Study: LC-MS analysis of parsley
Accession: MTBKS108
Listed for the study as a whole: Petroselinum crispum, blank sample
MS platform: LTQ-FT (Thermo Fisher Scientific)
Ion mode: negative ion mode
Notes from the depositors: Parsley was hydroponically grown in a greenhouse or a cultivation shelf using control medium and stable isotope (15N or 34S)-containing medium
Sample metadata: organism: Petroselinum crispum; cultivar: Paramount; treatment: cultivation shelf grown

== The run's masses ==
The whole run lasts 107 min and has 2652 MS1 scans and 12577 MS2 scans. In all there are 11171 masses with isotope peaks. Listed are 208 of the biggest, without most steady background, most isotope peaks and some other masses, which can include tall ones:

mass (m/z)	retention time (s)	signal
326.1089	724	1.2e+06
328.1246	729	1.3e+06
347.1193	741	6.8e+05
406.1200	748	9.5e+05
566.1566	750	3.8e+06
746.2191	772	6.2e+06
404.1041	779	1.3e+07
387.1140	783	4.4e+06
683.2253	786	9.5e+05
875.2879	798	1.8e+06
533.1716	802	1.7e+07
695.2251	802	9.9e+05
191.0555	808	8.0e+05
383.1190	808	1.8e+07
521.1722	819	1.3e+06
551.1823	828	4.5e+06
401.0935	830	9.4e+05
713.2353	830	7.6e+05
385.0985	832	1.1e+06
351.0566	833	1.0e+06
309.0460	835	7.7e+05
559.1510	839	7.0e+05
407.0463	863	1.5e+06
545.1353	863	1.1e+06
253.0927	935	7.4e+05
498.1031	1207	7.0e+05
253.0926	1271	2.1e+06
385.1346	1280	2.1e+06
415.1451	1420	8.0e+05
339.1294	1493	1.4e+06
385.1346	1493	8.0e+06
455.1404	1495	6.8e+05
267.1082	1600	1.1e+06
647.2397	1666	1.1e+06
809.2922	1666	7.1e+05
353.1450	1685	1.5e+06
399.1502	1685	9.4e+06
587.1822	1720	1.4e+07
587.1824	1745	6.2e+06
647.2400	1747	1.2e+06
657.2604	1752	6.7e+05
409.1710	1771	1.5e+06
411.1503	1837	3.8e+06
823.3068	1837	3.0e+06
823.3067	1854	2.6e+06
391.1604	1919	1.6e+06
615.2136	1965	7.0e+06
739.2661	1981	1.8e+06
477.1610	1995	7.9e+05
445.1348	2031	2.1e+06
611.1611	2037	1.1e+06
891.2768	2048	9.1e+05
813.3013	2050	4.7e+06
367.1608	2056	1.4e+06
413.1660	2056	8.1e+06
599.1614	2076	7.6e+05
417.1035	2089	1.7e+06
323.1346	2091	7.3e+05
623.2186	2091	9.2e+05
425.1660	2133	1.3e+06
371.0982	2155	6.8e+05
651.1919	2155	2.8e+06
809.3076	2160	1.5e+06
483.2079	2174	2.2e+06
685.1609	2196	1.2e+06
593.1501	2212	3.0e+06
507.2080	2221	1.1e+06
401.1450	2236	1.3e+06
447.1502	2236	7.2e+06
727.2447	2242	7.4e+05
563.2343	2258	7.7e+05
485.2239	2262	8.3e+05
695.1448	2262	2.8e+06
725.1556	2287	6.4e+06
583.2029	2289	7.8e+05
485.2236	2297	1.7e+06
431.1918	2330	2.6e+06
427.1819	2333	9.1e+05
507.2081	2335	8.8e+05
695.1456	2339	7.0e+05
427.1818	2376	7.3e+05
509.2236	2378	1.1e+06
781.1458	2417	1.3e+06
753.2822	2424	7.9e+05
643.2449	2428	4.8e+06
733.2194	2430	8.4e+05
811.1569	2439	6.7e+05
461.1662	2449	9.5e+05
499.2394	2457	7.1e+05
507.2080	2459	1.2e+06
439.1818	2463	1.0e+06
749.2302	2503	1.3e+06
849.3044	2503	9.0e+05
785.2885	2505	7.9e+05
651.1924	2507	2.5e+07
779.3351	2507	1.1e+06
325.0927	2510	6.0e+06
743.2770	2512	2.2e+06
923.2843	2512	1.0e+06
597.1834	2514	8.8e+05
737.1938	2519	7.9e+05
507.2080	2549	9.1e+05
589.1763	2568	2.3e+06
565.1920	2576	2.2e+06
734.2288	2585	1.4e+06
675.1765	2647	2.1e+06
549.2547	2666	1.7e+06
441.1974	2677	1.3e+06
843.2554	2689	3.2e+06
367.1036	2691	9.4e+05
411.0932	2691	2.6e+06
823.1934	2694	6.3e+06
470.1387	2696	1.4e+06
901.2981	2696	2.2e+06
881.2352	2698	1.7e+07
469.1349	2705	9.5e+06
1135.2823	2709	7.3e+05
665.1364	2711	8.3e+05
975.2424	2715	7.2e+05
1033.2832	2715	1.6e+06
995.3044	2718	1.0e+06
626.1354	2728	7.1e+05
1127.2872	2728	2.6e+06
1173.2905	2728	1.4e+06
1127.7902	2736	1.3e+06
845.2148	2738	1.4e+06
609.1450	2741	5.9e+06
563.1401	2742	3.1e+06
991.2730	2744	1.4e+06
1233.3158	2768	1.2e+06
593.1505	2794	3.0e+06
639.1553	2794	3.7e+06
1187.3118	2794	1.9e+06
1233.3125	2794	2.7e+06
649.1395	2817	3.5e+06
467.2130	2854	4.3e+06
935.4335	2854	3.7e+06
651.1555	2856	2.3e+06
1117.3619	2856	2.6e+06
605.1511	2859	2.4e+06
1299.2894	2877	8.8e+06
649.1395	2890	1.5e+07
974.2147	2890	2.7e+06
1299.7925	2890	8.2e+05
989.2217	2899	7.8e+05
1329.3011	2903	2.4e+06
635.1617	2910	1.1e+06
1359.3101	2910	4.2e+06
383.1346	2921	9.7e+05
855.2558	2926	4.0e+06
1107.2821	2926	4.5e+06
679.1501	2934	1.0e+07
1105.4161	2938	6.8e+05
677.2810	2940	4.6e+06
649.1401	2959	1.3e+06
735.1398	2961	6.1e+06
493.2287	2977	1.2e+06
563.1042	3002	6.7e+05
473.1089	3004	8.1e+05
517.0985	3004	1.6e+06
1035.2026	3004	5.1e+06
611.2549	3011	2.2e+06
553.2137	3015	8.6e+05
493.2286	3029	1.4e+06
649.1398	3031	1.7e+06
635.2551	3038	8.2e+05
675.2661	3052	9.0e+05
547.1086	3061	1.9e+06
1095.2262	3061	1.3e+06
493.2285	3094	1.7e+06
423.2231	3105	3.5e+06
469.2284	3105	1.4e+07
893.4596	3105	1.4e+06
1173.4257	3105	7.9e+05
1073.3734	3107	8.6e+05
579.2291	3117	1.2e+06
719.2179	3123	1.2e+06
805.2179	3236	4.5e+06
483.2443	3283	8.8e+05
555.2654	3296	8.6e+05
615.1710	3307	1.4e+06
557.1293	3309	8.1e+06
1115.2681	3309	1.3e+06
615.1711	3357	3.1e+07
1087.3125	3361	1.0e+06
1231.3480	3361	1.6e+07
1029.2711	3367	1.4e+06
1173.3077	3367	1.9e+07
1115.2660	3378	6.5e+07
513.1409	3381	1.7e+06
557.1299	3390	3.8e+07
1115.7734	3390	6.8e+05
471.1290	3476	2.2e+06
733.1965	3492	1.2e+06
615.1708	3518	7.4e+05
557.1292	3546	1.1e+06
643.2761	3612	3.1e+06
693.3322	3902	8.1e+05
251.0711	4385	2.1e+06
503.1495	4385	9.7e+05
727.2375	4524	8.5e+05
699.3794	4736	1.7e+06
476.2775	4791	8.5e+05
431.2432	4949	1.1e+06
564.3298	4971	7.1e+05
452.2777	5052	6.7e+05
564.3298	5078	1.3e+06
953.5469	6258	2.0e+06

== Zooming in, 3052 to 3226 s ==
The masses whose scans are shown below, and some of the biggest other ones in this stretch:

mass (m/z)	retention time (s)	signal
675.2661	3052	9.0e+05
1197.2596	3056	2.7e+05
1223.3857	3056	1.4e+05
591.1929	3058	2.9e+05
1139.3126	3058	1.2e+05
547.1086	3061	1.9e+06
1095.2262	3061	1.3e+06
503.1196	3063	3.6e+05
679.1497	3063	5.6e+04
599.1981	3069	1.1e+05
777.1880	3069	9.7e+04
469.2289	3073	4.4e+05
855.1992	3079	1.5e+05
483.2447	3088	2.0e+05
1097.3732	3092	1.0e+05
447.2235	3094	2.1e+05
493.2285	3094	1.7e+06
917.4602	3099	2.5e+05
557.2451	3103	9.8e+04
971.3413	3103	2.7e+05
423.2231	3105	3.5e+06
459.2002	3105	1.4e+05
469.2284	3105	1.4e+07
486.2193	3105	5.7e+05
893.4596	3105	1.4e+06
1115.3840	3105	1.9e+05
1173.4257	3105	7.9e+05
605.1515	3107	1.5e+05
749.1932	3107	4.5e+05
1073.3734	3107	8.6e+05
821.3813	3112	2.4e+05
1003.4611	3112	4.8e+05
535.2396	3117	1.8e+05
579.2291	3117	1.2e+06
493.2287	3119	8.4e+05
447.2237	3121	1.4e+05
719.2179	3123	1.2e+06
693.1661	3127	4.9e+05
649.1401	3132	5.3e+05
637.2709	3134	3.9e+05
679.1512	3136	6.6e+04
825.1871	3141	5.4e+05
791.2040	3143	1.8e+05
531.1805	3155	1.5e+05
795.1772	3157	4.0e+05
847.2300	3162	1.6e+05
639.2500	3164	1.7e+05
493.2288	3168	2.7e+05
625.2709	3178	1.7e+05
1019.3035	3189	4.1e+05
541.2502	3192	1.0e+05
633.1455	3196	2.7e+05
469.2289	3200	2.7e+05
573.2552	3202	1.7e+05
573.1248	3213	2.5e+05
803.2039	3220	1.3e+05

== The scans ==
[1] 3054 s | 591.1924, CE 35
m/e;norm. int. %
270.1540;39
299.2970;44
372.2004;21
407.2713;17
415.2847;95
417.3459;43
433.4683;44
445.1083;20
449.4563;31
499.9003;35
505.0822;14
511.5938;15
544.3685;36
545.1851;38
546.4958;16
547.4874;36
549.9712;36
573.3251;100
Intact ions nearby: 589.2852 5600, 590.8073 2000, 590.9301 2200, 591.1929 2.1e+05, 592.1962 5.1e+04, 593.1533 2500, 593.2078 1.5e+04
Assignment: Best ion formula, uncertain: C25H35O16-. Some main peaks are unassigned, so the spectrum may be mixed.

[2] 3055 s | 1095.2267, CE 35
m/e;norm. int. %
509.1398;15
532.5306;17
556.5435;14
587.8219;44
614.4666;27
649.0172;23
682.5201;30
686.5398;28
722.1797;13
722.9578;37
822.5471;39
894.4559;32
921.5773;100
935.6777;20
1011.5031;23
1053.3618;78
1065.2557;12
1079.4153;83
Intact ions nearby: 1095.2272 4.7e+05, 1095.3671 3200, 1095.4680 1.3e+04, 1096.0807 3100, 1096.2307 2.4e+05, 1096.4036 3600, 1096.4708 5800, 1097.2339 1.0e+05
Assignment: Best ion formula, uncertain: C50H47O28-. This ion alone may not settle the call. Some main peaks are unassigned, so the spectrum may be mixed.

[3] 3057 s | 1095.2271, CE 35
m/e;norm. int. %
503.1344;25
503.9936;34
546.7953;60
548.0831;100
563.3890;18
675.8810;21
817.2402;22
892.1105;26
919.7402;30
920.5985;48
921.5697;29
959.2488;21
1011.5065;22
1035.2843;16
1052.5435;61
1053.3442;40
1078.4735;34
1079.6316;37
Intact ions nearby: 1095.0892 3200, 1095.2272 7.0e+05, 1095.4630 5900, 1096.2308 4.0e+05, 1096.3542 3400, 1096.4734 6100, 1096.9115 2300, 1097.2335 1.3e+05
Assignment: Best ion formula, uncertain: C50H47O28-. This ion alone may not settle the call. Some main peaks are unassigned, so the spectrum may be mixed.

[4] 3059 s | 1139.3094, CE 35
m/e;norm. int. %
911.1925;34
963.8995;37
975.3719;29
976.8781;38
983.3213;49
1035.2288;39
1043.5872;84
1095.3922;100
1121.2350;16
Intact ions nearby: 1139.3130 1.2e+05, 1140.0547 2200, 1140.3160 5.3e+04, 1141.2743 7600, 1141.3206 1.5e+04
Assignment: Best ion formula, uncertain: C50H59O30-. Some main peaks are unassigned, so the spectrum may be mixed.

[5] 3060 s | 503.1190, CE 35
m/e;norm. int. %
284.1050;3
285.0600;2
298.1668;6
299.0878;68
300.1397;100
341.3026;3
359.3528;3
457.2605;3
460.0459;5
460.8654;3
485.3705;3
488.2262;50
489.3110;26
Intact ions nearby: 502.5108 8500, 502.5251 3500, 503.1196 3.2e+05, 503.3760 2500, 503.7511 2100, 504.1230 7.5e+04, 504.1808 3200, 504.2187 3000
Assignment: Best ion formula, uncertain: C24H23O12-. A better scan would help confirm this. Some main peaks are unassigned, so the spectrum may be mixed.

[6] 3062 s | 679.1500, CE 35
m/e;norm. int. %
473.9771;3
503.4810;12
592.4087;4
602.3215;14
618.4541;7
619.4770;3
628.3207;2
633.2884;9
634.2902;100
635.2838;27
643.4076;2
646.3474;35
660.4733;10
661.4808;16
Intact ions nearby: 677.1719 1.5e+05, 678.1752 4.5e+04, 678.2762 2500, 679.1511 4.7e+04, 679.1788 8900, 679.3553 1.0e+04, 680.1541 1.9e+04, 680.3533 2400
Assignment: Best ion formula, uncertain: C30H31O18-. A better scan would help confirm this. Some main peaks are unassigned, so the spectrum may be mixed.

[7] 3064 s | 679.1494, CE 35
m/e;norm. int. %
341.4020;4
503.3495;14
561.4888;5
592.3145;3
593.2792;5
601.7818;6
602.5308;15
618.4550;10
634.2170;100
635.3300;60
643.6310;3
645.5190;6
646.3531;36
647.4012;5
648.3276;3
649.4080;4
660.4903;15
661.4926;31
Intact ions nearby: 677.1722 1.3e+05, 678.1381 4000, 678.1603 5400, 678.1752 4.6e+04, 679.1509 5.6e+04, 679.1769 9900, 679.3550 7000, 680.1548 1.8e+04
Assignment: Best ion formula, uncertain: C30H31O18-. A better scan would help confirm this. Some main peaks are unassigned, so the spectrum may be mixed.

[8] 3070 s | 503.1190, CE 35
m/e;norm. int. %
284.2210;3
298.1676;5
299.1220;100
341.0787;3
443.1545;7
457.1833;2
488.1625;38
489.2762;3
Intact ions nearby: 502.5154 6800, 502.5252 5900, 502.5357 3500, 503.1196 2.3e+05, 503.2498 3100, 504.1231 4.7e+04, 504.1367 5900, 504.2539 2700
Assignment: Best ion formula, uncertain: C24H23O12-. A better scan would help confirm this. Some main peaks are unassigned, so the spectrum may be mixed.

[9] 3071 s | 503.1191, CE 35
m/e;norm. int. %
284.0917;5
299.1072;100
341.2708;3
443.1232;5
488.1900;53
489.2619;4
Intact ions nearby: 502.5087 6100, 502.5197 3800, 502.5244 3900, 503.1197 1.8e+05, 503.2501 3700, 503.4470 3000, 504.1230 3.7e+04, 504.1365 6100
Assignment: Best ion formula, uncertain: C24H23O12-. A better scan would help confirm this.
Fragment ions:
  299.1072: C21H15O2-
Candidates for C24H24O12 [M-H]-, with the chance of each:
  COc1cc(O)c2c(=O)cc(-c3c(O)cccc3OC3OC(CO)C(O)C(O)C3OC(C)=O)oc2c1, p=0.06
  COc1cc(OC2OC(COC(C)=O)C(O)C(O)C2O)c2c(-c3ccc(O)c(O)c3)cc(=O)oc2c1, p=0.05
  not listed, p=0.89

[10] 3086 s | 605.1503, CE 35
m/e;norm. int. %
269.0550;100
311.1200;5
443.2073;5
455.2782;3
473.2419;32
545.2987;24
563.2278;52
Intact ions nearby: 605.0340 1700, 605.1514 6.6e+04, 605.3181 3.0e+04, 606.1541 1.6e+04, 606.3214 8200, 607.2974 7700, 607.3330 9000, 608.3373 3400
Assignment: Best ion formula, uncertain: C28H29O15-. A better scan would help confirm this. Some main peaks are unassigned, so the spectrum may be mixed.

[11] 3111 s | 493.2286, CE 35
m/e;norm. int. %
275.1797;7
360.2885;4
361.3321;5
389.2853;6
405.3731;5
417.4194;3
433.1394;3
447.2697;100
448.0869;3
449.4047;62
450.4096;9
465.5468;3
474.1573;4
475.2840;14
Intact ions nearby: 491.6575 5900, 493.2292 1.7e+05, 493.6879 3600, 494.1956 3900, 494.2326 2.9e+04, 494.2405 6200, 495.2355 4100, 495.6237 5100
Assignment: Best ion formula, uncertain: C22H37O12-. A better scan would help confirm this. Some main peaks are unassigned, so the spectrum may be mixed.

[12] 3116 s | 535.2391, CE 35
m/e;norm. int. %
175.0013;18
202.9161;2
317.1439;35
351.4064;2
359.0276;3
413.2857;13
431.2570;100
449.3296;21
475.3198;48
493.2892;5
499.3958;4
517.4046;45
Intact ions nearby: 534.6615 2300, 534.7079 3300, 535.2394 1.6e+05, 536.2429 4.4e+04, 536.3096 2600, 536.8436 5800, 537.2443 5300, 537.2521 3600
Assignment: Best ion formula, uncertain: C24H39O13-. A better scan would help confirm this. Some main peaks are unassigned, so the spectrum may be mixed.

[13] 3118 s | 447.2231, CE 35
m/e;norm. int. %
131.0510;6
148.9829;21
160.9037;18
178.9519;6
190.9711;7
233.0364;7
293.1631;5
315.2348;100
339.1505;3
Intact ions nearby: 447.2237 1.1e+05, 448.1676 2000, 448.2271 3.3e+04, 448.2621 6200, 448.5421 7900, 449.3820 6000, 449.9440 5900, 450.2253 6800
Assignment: Best ion formula, uncertain: C21H35O10-. This ion alone may not settle the call. Some main peaks are unassigned, so the spectrum may be mixed.

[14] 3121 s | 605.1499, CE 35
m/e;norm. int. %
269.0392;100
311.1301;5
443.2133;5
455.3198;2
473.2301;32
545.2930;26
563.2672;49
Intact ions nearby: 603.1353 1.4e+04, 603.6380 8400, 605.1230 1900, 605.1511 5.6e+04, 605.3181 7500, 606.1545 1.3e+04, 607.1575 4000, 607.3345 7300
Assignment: Best ion formula, uncertain: C28H29O15-. A better scan would help confirm this. Some main peaks are unassigned, so the spectrum may be mixed.

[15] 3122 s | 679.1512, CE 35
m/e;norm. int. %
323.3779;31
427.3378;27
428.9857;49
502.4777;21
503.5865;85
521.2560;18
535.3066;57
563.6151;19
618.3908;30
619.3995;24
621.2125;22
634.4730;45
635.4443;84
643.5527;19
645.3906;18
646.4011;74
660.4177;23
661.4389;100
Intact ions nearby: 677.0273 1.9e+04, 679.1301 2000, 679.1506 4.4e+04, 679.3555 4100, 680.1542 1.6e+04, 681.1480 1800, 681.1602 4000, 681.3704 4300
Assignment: Best ion formula, uncertain: C30H31O18-. Some main peaks are unassigned, so the spectrum may be mixed.

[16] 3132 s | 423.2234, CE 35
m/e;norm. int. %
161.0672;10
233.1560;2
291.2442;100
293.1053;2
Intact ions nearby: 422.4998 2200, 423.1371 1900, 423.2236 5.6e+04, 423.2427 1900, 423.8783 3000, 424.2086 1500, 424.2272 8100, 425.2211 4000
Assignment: The ion is C19H35O10-. A better scan would help confirm this. Some main peaks are unassigned, so the spectrum may be mixed.

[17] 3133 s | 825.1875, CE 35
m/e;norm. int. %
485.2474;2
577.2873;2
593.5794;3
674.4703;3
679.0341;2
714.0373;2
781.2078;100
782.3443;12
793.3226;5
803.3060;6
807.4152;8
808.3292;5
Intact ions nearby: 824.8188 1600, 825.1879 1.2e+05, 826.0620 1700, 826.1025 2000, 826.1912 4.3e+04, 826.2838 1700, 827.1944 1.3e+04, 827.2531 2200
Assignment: Best ion formula, uncertain: C39H37O20-.

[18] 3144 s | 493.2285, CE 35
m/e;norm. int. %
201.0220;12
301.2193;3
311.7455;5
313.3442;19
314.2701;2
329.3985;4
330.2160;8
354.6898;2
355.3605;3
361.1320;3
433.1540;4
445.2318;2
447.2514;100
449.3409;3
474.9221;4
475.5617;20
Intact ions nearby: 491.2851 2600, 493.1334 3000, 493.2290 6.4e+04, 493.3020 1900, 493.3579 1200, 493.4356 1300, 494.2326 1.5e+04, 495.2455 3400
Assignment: Best ion formula, uncertain: C22H37O12-. A better scan would help confirm this. Some main peaks are unassigned, so the spectrum may be mixed.

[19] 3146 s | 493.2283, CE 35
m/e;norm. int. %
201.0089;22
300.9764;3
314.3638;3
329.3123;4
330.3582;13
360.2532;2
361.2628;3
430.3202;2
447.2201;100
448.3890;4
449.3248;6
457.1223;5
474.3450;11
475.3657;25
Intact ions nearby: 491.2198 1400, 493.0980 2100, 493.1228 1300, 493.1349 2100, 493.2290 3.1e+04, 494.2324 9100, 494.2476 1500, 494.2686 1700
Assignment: Best ion formula, uncertain: C22H37O12-.

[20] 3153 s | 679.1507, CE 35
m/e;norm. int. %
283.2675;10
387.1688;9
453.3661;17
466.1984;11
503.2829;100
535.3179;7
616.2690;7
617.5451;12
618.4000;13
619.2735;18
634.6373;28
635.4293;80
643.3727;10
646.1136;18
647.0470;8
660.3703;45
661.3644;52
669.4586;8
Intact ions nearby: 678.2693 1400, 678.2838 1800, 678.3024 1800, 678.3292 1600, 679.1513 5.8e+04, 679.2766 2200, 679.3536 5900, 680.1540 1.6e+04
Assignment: Best ion formula, uncertain: C30H31O18-. Some main peaks are unassigned, so the spectrum may be mixed.

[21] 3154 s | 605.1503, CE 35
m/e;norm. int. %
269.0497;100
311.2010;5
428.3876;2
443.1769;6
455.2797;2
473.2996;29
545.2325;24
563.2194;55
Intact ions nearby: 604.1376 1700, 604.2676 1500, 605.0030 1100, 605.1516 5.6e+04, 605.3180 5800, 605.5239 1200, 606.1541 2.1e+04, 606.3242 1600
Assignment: Best ion formula, uncertain: C28H29O15-. A better scan would help confirm this. Some main peaks are unassigned, so the spectrum may be mixed.

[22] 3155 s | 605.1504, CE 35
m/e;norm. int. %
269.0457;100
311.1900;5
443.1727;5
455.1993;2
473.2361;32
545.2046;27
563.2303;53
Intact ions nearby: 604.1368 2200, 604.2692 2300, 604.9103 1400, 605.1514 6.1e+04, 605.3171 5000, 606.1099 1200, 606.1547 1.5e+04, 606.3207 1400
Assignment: Best ion formula, uncertain: C28H29O15-. A better scan would help confirm this. Some main peaks are unassigned, so the spectrum may be mixed.

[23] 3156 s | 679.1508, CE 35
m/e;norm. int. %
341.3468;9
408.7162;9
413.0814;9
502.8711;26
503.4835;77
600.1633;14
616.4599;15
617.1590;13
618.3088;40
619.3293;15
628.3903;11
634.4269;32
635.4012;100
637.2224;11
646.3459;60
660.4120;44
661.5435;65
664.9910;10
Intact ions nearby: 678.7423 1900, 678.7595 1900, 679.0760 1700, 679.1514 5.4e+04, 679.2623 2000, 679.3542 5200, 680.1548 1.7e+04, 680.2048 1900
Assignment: Best ion formula, uncertain: C30H31O18-. Some main peaks are unassigned, so the spectrum may be mixed.

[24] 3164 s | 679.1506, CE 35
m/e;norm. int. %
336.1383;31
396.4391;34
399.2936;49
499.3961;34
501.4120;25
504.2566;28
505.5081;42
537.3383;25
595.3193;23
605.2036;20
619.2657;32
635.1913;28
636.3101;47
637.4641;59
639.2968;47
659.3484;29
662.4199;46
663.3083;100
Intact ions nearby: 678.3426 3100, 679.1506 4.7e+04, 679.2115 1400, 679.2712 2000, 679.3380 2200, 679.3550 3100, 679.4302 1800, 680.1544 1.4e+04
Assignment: Best ion formula, uncertain: C30H31O18-. Some main peaks are unassigned, so the spectrum may be mixed.

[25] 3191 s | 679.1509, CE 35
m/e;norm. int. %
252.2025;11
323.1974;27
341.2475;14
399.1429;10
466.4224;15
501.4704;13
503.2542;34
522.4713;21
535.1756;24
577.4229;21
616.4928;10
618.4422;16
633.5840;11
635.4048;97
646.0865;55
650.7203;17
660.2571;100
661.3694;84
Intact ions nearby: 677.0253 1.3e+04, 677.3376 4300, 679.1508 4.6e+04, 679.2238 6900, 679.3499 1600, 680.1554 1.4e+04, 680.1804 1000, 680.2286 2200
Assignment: Best ion formula, uncertain: C30H31O18-. Some main peaks are unassigned, so the spectrum may be mixed.

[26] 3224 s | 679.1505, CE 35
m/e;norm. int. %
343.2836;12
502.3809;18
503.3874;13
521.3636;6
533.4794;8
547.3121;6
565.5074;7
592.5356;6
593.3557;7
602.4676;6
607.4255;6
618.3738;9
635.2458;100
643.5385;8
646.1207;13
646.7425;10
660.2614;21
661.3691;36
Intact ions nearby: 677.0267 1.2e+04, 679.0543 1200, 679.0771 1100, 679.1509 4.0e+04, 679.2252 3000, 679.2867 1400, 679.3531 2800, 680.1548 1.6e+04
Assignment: Best ion formula, uncertain: C30H31O18-. Some main peaks are unassigned, so the spectrum may be mixed.

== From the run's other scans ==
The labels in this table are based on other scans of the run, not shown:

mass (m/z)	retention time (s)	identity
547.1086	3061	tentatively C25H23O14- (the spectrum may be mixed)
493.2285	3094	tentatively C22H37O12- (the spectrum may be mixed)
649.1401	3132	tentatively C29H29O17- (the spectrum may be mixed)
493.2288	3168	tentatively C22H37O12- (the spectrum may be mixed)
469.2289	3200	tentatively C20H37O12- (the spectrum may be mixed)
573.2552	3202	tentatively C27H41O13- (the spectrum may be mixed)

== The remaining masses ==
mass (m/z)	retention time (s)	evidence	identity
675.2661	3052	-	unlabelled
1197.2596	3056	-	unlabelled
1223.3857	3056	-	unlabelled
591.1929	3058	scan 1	tentatively C25H35O16- (the spectrum may be mixed)
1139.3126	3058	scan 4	tentatively C50H59O30- (the spectrum may be mixed)
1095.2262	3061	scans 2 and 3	tentatively C50H47O28- (the spectrum may be mixed)
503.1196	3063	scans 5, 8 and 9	tentatively C24H23O12- (the spectrum may be mixed)
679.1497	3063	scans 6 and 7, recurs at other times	tentatively C30H31O18- (the spectrum may be mixed) (perhaps background, or a peak's tail)
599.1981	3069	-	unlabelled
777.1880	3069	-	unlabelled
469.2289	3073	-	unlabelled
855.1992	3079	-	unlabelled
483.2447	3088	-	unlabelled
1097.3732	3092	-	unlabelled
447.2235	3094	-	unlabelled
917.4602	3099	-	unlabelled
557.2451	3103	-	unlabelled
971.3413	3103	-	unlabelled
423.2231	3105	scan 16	probably C19H35O10- (the spectrum may be mixed), which with 469.2284, 459.2002 and 486.2193 fits [M-H]- of C19H36O10
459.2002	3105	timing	probably [M+Cl]- of the molecule that gives 423.2231 (C19H36O10)
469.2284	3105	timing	probably [M+HCOO]- of the molecule that gives 423.2231 (C19H36O10)
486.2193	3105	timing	probably [M+NO3]- of the molecule that gives 423.2231 (C19H36O10)
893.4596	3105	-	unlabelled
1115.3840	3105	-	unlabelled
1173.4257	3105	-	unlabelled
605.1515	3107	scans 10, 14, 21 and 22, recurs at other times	tentatively C28H29O15- (the spectrum may be mixed) (perhaps background, or a peak's tail)
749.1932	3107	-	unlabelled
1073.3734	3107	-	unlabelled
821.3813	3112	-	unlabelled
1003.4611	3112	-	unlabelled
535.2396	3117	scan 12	tentatively C24H39O13- (the spectrum may be mixed)
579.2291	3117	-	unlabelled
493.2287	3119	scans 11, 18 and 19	tentatively C22H37O12- (the spectrum may be mixed)
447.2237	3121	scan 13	tentatively C21H35O10- (the spectrum may be mixed)
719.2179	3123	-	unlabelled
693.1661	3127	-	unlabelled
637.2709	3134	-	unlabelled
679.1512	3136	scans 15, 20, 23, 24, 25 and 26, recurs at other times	tentatively C30H31O18- (the spectrum may be mixed) (perhaps background, or a peak's tail)
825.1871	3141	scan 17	tentatively C39H37O20-
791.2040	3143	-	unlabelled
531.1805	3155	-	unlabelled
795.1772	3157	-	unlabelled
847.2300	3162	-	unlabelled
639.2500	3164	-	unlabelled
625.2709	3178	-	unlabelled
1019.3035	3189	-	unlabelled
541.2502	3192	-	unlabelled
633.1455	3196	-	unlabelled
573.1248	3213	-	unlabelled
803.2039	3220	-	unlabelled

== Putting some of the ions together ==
- At 3105 s, 4 masses probably come from one molecule, C19H36O10: 423.2231 [M-H]-, 469.2284 [M+HCOO]-, 459.2002 [M+Cl]- and 486.2193 [M+NO3]-.